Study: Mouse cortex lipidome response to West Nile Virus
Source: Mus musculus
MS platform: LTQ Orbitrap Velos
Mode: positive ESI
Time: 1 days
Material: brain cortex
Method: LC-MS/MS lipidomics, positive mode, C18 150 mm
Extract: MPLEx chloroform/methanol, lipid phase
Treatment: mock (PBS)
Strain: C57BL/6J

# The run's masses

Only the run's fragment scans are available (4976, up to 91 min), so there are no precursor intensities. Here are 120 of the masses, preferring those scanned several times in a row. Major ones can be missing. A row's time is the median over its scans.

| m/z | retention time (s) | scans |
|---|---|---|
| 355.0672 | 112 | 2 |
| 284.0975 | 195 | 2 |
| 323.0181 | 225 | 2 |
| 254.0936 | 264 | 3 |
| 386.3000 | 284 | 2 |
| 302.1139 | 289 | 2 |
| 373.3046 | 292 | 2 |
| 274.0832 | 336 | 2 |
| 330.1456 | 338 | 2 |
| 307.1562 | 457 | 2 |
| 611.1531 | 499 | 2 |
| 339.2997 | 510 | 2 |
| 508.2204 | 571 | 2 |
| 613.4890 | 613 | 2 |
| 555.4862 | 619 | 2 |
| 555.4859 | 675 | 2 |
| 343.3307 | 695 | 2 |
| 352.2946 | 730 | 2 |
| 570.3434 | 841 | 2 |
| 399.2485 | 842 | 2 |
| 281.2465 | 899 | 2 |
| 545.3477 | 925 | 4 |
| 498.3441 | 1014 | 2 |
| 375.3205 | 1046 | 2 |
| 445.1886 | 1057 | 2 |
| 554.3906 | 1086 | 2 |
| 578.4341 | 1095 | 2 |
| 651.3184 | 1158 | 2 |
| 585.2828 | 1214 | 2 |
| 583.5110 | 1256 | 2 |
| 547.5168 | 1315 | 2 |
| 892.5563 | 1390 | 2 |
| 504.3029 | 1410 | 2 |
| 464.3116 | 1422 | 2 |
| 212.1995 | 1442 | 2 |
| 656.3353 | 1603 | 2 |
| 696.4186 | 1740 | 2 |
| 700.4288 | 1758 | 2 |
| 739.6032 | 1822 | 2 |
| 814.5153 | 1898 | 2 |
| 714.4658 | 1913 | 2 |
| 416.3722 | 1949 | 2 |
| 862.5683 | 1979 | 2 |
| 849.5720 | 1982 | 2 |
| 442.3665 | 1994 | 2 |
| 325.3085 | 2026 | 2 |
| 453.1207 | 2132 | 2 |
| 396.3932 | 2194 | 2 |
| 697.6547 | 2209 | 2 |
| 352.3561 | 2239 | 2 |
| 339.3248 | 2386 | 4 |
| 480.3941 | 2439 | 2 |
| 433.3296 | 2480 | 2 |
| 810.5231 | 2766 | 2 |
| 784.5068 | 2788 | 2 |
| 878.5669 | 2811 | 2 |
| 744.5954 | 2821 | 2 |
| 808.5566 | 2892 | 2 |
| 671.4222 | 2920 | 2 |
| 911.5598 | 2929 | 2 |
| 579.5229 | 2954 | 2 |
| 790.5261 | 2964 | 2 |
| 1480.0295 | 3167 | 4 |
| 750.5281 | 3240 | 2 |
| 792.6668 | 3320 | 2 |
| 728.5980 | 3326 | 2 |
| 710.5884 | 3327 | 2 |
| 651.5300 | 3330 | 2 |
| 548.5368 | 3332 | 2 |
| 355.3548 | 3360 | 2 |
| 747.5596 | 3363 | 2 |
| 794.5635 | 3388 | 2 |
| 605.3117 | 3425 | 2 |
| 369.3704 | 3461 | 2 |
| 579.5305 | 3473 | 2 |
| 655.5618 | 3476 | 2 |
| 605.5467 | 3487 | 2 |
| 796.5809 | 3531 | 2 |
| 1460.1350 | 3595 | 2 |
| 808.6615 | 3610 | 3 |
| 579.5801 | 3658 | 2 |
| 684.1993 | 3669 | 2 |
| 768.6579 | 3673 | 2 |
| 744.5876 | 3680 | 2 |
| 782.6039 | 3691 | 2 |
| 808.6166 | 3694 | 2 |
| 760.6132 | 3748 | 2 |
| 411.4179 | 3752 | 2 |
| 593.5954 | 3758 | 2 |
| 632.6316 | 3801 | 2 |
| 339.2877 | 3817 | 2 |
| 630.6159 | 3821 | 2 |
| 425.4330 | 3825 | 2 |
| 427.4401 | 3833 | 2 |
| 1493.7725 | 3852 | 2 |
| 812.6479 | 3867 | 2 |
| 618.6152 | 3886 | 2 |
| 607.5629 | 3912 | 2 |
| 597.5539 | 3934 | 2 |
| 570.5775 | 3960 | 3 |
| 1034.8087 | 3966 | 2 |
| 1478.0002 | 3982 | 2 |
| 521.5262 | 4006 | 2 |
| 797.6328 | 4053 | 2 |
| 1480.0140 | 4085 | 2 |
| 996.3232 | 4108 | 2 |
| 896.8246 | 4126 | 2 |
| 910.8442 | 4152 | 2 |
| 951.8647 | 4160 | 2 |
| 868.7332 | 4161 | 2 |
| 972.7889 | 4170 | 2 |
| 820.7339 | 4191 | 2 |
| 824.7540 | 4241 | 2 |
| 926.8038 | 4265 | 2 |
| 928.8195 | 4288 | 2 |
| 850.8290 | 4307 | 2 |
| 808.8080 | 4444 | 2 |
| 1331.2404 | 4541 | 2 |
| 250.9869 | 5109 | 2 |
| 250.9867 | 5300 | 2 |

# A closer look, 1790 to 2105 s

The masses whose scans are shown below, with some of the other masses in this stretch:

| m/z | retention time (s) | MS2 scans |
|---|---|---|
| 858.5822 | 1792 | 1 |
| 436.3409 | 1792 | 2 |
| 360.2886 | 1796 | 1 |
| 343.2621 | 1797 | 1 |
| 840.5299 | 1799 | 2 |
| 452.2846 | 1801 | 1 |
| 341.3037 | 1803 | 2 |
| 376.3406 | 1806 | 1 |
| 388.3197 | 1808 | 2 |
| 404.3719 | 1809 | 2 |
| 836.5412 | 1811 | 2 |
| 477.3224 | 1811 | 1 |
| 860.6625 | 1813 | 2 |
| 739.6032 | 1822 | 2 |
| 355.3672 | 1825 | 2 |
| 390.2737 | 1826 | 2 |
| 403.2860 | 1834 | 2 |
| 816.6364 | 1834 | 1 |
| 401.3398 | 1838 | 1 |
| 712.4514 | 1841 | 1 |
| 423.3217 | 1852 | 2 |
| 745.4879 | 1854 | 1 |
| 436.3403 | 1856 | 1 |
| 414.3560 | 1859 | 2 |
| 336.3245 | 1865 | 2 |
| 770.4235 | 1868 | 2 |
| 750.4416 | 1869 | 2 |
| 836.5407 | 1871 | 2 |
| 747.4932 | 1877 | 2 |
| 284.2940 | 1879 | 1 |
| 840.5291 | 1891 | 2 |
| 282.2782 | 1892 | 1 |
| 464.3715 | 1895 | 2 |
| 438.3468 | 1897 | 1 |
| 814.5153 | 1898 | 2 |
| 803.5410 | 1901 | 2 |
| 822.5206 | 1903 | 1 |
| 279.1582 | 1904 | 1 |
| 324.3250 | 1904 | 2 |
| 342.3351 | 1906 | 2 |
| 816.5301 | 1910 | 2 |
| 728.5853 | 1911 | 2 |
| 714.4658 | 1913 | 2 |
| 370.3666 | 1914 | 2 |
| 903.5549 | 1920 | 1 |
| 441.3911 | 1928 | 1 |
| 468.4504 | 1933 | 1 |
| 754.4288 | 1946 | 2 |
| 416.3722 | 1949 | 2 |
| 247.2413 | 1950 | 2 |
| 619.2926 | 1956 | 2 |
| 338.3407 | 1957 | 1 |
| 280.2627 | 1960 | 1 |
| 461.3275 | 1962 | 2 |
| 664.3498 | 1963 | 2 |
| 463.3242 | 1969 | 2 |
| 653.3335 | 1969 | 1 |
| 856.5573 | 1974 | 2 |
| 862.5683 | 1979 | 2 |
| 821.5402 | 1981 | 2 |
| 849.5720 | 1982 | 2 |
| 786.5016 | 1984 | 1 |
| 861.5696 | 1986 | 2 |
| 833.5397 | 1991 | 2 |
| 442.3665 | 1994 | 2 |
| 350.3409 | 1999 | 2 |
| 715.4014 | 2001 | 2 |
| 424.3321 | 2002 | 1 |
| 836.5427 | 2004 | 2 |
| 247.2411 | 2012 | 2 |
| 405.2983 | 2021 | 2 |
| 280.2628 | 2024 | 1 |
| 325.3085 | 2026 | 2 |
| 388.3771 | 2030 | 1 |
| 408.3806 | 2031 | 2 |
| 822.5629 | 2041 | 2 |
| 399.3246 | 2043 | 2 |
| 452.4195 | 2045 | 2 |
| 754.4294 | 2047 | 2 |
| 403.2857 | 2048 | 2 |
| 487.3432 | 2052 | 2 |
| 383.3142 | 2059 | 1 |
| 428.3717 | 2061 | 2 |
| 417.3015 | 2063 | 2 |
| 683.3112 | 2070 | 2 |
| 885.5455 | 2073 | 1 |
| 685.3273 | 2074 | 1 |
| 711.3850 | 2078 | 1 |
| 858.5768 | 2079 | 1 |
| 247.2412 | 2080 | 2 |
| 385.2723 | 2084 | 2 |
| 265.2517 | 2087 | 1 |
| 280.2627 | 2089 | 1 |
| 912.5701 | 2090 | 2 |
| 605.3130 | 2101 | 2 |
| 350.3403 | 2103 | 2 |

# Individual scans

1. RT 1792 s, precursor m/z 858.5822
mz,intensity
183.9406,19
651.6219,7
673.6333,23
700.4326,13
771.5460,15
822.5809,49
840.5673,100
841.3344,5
Best ion formula, uncertain: C46H85NO11P+. A better scan would help confirm this.

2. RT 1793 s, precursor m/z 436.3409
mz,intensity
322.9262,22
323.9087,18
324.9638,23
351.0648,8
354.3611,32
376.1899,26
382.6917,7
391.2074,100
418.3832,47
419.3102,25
Best ion formula, uncertain: C26H46NO4+. A better scan would help confirm this. Much of the strong signal is not assigned to this ion.

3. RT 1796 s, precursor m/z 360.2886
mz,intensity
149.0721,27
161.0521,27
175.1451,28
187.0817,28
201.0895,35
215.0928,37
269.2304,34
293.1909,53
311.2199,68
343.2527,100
Best ion formula, uncertain: C23H38NO2+. A better scan would help confirm this. Much of the strong signal is not assigned to this ion.

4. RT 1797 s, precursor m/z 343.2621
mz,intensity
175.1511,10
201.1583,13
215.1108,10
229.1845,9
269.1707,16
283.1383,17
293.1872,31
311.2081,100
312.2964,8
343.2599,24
Ion formula C23H35O2+; adduct and structure open. A better scan would help confirm this. Much of the strong signal is not assigned to this ion.

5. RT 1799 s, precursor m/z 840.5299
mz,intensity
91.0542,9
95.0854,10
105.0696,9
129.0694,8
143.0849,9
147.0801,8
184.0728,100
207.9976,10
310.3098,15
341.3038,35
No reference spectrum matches. Formula: undetermined. Small ions: 143.0849 C11H11+, 129.0694 C10H9+, 105.0696 C8H9+, 95.0854 C7H11+, 91.0542 C7H7+.

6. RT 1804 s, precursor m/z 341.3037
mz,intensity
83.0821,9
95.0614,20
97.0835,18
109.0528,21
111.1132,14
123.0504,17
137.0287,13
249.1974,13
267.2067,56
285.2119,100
Ion formula C21H41O3+; adduct and structure open. A better scan would help confirm this. Much of the strong signal is not assigned to this ion.

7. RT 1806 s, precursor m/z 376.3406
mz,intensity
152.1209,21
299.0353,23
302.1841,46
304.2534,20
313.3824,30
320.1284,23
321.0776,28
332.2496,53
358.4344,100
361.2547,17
Best ion formula, uncertain: C21H46NO4+. A better scan would help confirm this.

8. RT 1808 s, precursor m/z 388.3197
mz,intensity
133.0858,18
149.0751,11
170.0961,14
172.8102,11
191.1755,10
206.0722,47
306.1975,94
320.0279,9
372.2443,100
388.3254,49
Best ion formula, uncertain: C25H42NO2+. A better scan would help confirm this.

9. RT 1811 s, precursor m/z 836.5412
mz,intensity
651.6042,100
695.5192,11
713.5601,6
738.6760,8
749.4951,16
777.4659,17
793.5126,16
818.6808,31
Ion formula C46H79NO10P+; adduct and structure open. A better scan would help confirm this. (p = 0.96).
Assigned peaks:
777.4659 C43H70O10P+ (C3H9N lost)
651.6042 C45H79O2+

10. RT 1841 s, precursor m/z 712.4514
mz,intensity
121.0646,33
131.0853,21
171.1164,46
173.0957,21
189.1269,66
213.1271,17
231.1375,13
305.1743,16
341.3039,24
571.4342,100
Best ion formula, uncertain: C38H67NO9P+. (p = 0.59).
Assigned peaks:
571.4342 C36H59O5+
341.3039 C21H41O3+
305.1743 C18H25O4+
231.1375 C15H19O2+
213.1271 C15H17O+
189.1269 C13H17O+
173.0957 C12H13O+
171.1164 C13H15+
131.0853 C10H11+
121.0646 C8H9O+

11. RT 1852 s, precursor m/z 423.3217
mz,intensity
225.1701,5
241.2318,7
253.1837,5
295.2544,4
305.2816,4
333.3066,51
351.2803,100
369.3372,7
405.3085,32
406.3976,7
Best ion formula, uncertain: C27H44NaO2+. This ion alone may not settle the call. Much of the strong signal is not assigned to this ion.

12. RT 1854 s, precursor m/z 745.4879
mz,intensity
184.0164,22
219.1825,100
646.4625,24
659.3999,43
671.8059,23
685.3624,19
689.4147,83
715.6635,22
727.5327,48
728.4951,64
Best ion formula, uncertain: C44H65N4O6+. This ion alone may not settle the call.

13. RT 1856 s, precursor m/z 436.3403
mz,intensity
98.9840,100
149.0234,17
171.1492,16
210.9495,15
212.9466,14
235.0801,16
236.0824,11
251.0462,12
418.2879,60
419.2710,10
Best ion formula, uncertain: C26H46NO4+. A better scan would help confirm this. Much of the strong signal is not assigned to this ion.

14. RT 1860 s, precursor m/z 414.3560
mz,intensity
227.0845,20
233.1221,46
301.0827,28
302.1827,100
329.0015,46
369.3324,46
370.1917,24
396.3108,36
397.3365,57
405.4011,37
Best ion formula, uncertain: C24H48NO4+.

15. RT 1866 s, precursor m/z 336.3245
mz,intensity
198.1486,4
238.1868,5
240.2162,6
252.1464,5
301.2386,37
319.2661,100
Ion formula C22H42NO+; adduct and structure open. A better scan would help confirm this. Much of the strong signal is not assigned to this ion.

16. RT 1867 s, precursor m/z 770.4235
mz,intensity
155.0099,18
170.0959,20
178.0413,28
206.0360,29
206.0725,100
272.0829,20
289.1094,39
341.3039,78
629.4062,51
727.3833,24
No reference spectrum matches. Formula: undetermined. Losses from the precursor: C2H8NO4P to 629.4062. Small ions: 170.0959 C12H12N+.

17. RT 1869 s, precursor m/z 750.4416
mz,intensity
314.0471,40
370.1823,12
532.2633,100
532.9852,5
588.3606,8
Ion C44H61N3NaO6+, likely [M+Na]+ of C44H61N3O6; structure open. A better scan would help confirm this. (p = 0.80).
Assigned peaks:
532.2633 C30H39NNaO6+
Chance of each structure for C44H61N3O6 [M+Na]+:
0.17 CC(C)(C)c1cc(Cn2c(=O)n(Cc3cc(C(C)(C)C)c(O)c(C(C)(C)C)c3)c(=O)n(Cc3cc(C(C)(C)C)c(O)c(C(C)(C)C)c3)c2=O)ccc1O
0.83 something else

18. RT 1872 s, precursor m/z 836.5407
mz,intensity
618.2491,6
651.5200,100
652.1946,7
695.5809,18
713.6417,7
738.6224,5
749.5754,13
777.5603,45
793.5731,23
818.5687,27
Ion formula C46H79NO10P+; adduct and structure open. A better scan would help confirm this.

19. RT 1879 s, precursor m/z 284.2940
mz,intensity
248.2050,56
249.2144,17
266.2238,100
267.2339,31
Best ion formula, uncertain: C18H38NO+. A better scan would help confirm this. Much of the strong signal is not assigned to this ion.

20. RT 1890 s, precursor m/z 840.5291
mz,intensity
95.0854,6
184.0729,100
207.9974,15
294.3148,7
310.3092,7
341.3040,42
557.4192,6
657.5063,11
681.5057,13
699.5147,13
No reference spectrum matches. Formula: undetermined. Losses from the precursor: C2H8NO4P to 699.5147. Small ions: 95.0854 C7H11+.

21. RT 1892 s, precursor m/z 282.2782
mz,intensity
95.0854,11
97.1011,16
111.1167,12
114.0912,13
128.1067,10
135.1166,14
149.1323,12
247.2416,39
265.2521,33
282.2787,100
A weak lead: FA 18:1 amide, C18H35NO, [M+H]+. (p = 0.53).
Assigned peaks:
282.2787 precursor
265.2521 C18H33O+ (NH3 lost)
247.2416 C18H31+ (H2O + NH3 lost)
149.1323 C11H17+
135.1166 C10H15+
128.1067 C7H14NO+
114.0912 C6H12NO+
111.1167 C8H15+
97.1011 C7H13+
95.0854 C7H11+

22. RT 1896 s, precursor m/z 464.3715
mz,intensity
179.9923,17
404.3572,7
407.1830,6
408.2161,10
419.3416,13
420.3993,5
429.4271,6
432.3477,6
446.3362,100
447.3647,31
Best ion formula, uncertain: C28H50NO4+. (p = 0.75).
Assigned peaks:
446.3362 C28H46O4+•
432.3477 C27H46NO3+ (CH4O lost)

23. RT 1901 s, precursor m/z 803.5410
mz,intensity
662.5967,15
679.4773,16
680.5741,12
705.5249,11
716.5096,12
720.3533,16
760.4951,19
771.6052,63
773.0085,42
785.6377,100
Best ion formula, uncertain: C48H76NaO8+. A better scan would help confirm this.

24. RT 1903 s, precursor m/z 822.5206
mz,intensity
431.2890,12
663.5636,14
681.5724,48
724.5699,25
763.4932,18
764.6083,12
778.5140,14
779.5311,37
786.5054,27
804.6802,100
Best ion formula, uncertain: C45H77NO10P+. A better scan would help confirm this.

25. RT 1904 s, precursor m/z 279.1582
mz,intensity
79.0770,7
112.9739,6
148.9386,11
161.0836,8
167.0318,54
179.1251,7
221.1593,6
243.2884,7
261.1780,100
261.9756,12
Ion formula C16H23O4+; adduct and structure open. A better scan would help confirm this. Much of the strong signal is not assigned to this ion.

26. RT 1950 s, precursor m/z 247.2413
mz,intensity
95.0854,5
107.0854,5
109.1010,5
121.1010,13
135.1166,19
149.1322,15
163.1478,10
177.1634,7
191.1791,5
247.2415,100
Ion formula C18H31+; adduct and structure open. (p = 1.00).
Assigned peaks:
247.2415 precursor
191.1791 C14H23+ (C4H8 lost)
177.1634 C13H21+ (C5H10 lost)
163.1478 C12H19+ (C6H12 lost)
149.1322 C11H17+ (C7H14 lost)
135.1166 C10H15+
121.1010 C9H13+
109.1010 C8H13+
107.0854 C8H11+
95.0854 C7H11+

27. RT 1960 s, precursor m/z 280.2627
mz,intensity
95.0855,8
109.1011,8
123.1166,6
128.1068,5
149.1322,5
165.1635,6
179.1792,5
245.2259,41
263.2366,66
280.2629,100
Ion formula C18H34NO+; adduct and structure open. (p = 1.00). Class: Fatty Acyls.
Assigned peaks:
280.2629 precursor
263.2366 C18H31O+ (NH3 lost)
245.2259 C18H29+ (H2O + NH3 lost)
179.1792 C13H23+
165.1635 C12H21+
149.1322 C11H17+
128.1068 C7H14NO+
123.1166 C9H15+
109.1011 C8H13+
95.0855 C7H11+

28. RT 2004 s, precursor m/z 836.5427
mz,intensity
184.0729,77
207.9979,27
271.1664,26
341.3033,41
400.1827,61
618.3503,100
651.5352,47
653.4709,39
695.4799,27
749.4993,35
PS 40:6, C46H78NO10P, [M+H]+; phosphatidylserine by its class-specific fragments.
Assigned peaks:
695.4799 C43H68O5P+
651.5352 C43H71O4+
618.3503 C31H55O10P+•
341.3033 C21H41O3+
271.1664 C11H28O5P+

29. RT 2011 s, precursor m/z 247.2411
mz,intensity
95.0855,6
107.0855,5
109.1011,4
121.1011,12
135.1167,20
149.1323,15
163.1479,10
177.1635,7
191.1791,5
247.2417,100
Ion formula C18H31+; adduct and structure open. (p = 1.00).
Assigned peaks:
247.2417 precursor
191.1791 C14H23+ (C4H8 lost)
177.1635 C13H21+ (C5H10 lost)
163.1479 C12H19+ (C6H12 lost)
149.1323 C11H17+ (C7H14 lost)
135.1167 C10H15+
121.1011 C9H13+
109.1011 C8H13+
107.0855 C8H11+
95.0855 C7H11+

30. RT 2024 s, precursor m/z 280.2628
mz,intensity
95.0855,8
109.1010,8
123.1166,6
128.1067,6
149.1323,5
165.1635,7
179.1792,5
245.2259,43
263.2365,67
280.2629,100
Ion formula C18H34NO+; adduct and structure open. (p = 1.00). Class: Fatty Acyls.
Assigned peaks:
280.2629 precursor
263.2365 C18H31O+ (NH3 lost)
245.2259 C18H29+ (H2O + NH3 lost)
179.1792 C13H23+
165.1635 C12H21+
149.1323 C11H17+
128.1067 C7H14NO+
123.1166 C9H15+
109.1010 C8H13+
95.0855 C7H11+

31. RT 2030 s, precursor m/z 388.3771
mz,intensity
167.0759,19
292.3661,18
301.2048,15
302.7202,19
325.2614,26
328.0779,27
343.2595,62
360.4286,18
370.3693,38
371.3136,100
Best ion formula, uncertain: C23H50NO3+.

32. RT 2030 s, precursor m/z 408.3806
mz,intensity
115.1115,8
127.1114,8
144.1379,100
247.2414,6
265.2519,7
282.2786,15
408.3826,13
Ion formula C26H50NO2+; adduct and structure open. (p = 0.92).
Assigned peaks:
408.3826 precursor
282.2786 C18H36NO+
265.2519 C18H33O+
247.2414 C18H31+
144.1379 C8H18NO+
127.1114 C8H15O+
115.1115 C7H15O+

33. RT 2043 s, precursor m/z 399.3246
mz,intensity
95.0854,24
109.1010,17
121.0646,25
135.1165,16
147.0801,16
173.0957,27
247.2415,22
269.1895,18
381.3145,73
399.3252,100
Best ion formula, uncertain: C27H43O2+. (p = 0.78).
Assigned peaks:
399.3252 precursor
381.3145 C27H41O+ (H2O lost)
269.1895 C19H25O+
247.2415 C18H31+
173.0957 C12H13O+
147.0801 C10H11O+
135.1165 C10H15+
121.0646 C8H9O+
109.1010 C8H13+
95.0854 C7H11+

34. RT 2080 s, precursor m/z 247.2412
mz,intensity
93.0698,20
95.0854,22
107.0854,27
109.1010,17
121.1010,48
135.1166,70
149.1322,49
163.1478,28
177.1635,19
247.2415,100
Ion formula C18H31+; adduct and structure open. (p = 1.00).
Assigned peaks:
247.2415 precursor
177.1635 C13H21+ (C5H10 lost)
163.1478 C12H19+ (C6H12 lost)
149.1322 C11H17+ (C7H14 lost)
135.1166 C10H15+
121.1010 C9H13+
109.1010 C8H13+
107.0854 C8H11+
95.0854 C7H11+
93.0698 C7H9+

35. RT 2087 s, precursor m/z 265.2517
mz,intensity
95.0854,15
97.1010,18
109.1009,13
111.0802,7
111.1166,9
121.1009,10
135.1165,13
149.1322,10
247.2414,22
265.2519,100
Ion formula C18H33O+; adduct and structure open. (p = 1.00). Class: Fatty Acyls.
Assigned peaks:
265.2519 precursor
247.2414 C18H31+ (H2O lost)
149.1322 C11H17+
135.1165 C10H15+
121.1009 C9H13+
111.1166 C8H15+
111.0802 C7H11O+
109.1009 C8H13+
97.1010 C7H13+
95.0854 C7H11+

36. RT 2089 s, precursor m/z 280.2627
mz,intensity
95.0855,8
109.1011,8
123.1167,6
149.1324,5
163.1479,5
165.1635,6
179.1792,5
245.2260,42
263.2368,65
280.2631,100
Ion formula C18H34NO+; adduct and structure open. (p = 1.00). Class: Fatty Acyls.
Assigned peaks:
280.2631 precursor
263.2368 C18H31O+ (NH3 lost)
245.2260 C18H29+ (H2O + NH3 lost)
179.1792 C13H23+
165.1635 C12H21+
163.1479 C12H19+
149.1324 C11H17+
123.1167 C9H15+
109.1011 C8H13+
95.0855 C7H11+

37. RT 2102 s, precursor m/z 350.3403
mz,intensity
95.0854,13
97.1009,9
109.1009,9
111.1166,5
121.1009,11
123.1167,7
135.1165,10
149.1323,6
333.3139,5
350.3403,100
Ion C23H44NO+, likely [M+H]+ of C23H43NO; structure open. (p = 0.78).
Assigned peaks:
350.3403 precursor
333.3139 C23H41O+ (NH3 lost)
149.1323 C11H17+
135.1165 C10H15+
123.1167 C9H15+
121.1009 C9H13+
111.1166 C8H15+
109.1009 C8H13+
97.1009 C7H13+
95.0854 C7H11+

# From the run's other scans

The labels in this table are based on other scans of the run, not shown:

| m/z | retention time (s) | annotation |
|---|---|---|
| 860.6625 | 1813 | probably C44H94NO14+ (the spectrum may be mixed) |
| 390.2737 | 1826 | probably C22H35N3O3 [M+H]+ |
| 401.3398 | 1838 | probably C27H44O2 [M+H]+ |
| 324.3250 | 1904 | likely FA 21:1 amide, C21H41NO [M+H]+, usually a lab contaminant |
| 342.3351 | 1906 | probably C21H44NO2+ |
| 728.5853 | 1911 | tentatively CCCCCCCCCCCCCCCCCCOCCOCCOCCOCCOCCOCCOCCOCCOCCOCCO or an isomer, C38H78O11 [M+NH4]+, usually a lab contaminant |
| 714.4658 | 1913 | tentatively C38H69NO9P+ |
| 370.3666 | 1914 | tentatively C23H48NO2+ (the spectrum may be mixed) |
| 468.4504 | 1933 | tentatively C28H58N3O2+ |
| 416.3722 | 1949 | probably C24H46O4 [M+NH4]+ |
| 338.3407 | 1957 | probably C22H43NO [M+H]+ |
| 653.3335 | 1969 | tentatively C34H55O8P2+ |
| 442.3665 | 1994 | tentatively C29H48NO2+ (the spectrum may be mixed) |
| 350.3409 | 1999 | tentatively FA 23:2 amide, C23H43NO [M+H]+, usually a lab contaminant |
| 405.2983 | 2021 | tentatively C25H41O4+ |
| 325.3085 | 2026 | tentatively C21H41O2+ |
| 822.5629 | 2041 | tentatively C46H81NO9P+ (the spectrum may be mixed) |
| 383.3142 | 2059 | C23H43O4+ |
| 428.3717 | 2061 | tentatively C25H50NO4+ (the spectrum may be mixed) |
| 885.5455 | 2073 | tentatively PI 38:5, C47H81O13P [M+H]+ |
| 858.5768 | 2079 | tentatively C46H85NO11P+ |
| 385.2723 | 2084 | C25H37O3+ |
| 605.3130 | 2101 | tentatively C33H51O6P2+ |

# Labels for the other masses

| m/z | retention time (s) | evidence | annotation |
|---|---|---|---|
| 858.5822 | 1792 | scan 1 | tentatively C46H85NO11P+ |
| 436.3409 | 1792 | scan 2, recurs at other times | tentatively C26H46NO4+ (the spectrum may be mixed) (perhaps background, or a peak's tail) |
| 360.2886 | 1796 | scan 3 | tentatively C23H38NO2+ (the spectrum may be mixed) |
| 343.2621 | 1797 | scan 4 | probably C23H35O2+ (the spectrum may be mixed) |
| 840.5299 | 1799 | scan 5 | no label |
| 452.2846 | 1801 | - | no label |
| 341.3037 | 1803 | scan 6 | probably C21H41O3+ (the spectrum may be mixed) |
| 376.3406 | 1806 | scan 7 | tentatively C21H46NO4+ |
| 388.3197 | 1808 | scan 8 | tentatively C25H42NO2+ |
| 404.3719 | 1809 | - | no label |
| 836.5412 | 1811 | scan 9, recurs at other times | probably C46H79NO10P+ (perhaps background, or a peak's tail) |
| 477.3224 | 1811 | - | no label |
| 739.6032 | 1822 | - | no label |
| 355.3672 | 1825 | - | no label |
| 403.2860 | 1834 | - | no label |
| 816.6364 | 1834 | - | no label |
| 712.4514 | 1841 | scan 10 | tentatively C38H67NO9P+ |
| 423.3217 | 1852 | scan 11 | tentatively C27H44NaO2+ (the spectrum may be mixed) |
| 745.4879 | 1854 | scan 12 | tentatively C44H65N4O6+ |
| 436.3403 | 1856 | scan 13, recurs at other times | tentatively C26H46NO4+ (the spectrum may be mixed) (perhaps background, or a peak's tail) |
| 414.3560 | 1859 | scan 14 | tentatively C24H48NO4+ |
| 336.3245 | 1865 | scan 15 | probably C22H42NO+ (the spectrum may be mixed) |
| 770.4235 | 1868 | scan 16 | no label |
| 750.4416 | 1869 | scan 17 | probably C44H61N3O6 [M+Na]+ |
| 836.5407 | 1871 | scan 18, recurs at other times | probably C46H79NO10P+ (perhaps background, or a peak's tail) |
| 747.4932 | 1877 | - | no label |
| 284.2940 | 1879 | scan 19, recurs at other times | tentatively C18H38NO+ (the spectrum may be mixed) (perhaps background, or a peak's tail) |
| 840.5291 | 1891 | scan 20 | no label |
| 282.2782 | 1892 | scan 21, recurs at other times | tentatively FA 18:1 amide, C18H35NO [M+H]+, usually a lab contaminant (perhaps background, or a peak's tail) |
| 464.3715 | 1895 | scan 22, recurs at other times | tentatively C28H50NO4+ (perhaps background, or a peak's tail) |
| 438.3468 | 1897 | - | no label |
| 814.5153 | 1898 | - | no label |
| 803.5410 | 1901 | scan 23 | tentatively C48H76NaO8+ |
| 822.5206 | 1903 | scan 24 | tentatively C45H77NO10P+ |
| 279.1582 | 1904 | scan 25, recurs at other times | probably C16H23O4+ (the spectrum may be mixed) (perhaps background, or a peak's tail) |
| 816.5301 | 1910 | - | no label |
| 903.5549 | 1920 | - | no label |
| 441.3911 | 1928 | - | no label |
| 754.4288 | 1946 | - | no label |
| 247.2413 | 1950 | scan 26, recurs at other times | C18H31+ (perhaps background, or a peak's tail) |
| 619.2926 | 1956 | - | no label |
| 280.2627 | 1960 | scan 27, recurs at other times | C18H34NO+ (perhaps background, or a peak's tail) |
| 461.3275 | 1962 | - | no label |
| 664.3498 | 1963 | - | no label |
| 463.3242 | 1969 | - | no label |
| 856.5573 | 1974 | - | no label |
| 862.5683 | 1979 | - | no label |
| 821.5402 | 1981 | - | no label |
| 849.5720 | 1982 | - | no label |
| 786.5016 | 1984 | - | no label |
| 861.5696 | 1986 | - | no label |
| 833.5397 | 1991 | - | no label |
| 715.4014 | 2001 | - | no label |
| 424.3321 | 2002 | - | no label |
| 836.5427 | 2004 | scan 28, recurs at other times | PS 40:6, C46H78NO10P [M+H]+ (perhaps background, or a peak's tail) |
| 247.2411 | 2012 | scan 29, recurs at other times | C18H31+ (perhaps background, or a peak's tail) |
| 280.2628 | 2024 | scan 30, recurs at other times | C18H34NO+ (perhaps background, or a peak's tail) |
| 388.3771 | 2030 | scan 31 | tentatively C23H50NO3+ |
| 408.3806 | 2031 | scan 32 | C26H50NO2+ |
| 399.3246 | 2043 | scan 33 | tentatively C27H43O2+ |
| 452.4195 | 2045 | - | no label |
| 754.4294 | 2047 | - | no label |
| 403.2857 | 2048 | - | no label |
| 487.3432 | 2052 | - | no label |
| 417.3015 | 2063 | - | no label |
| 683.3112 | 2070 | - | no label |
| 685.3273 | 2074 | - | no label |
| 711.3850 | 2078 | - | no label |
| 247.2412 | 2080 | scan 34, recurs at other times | C18H31+ (perhaps background, or a peak's tail) |
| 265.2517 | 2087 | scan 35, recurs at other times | C18H33O+ (perhaps background, or a peak's tail) |
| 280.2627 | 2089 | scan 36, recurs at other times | C18H34NO+ (perhaps background, or a peak's tail) |
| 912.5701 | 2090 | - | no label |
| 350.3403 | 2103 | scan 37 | probably C23H43NO [M+H]+ |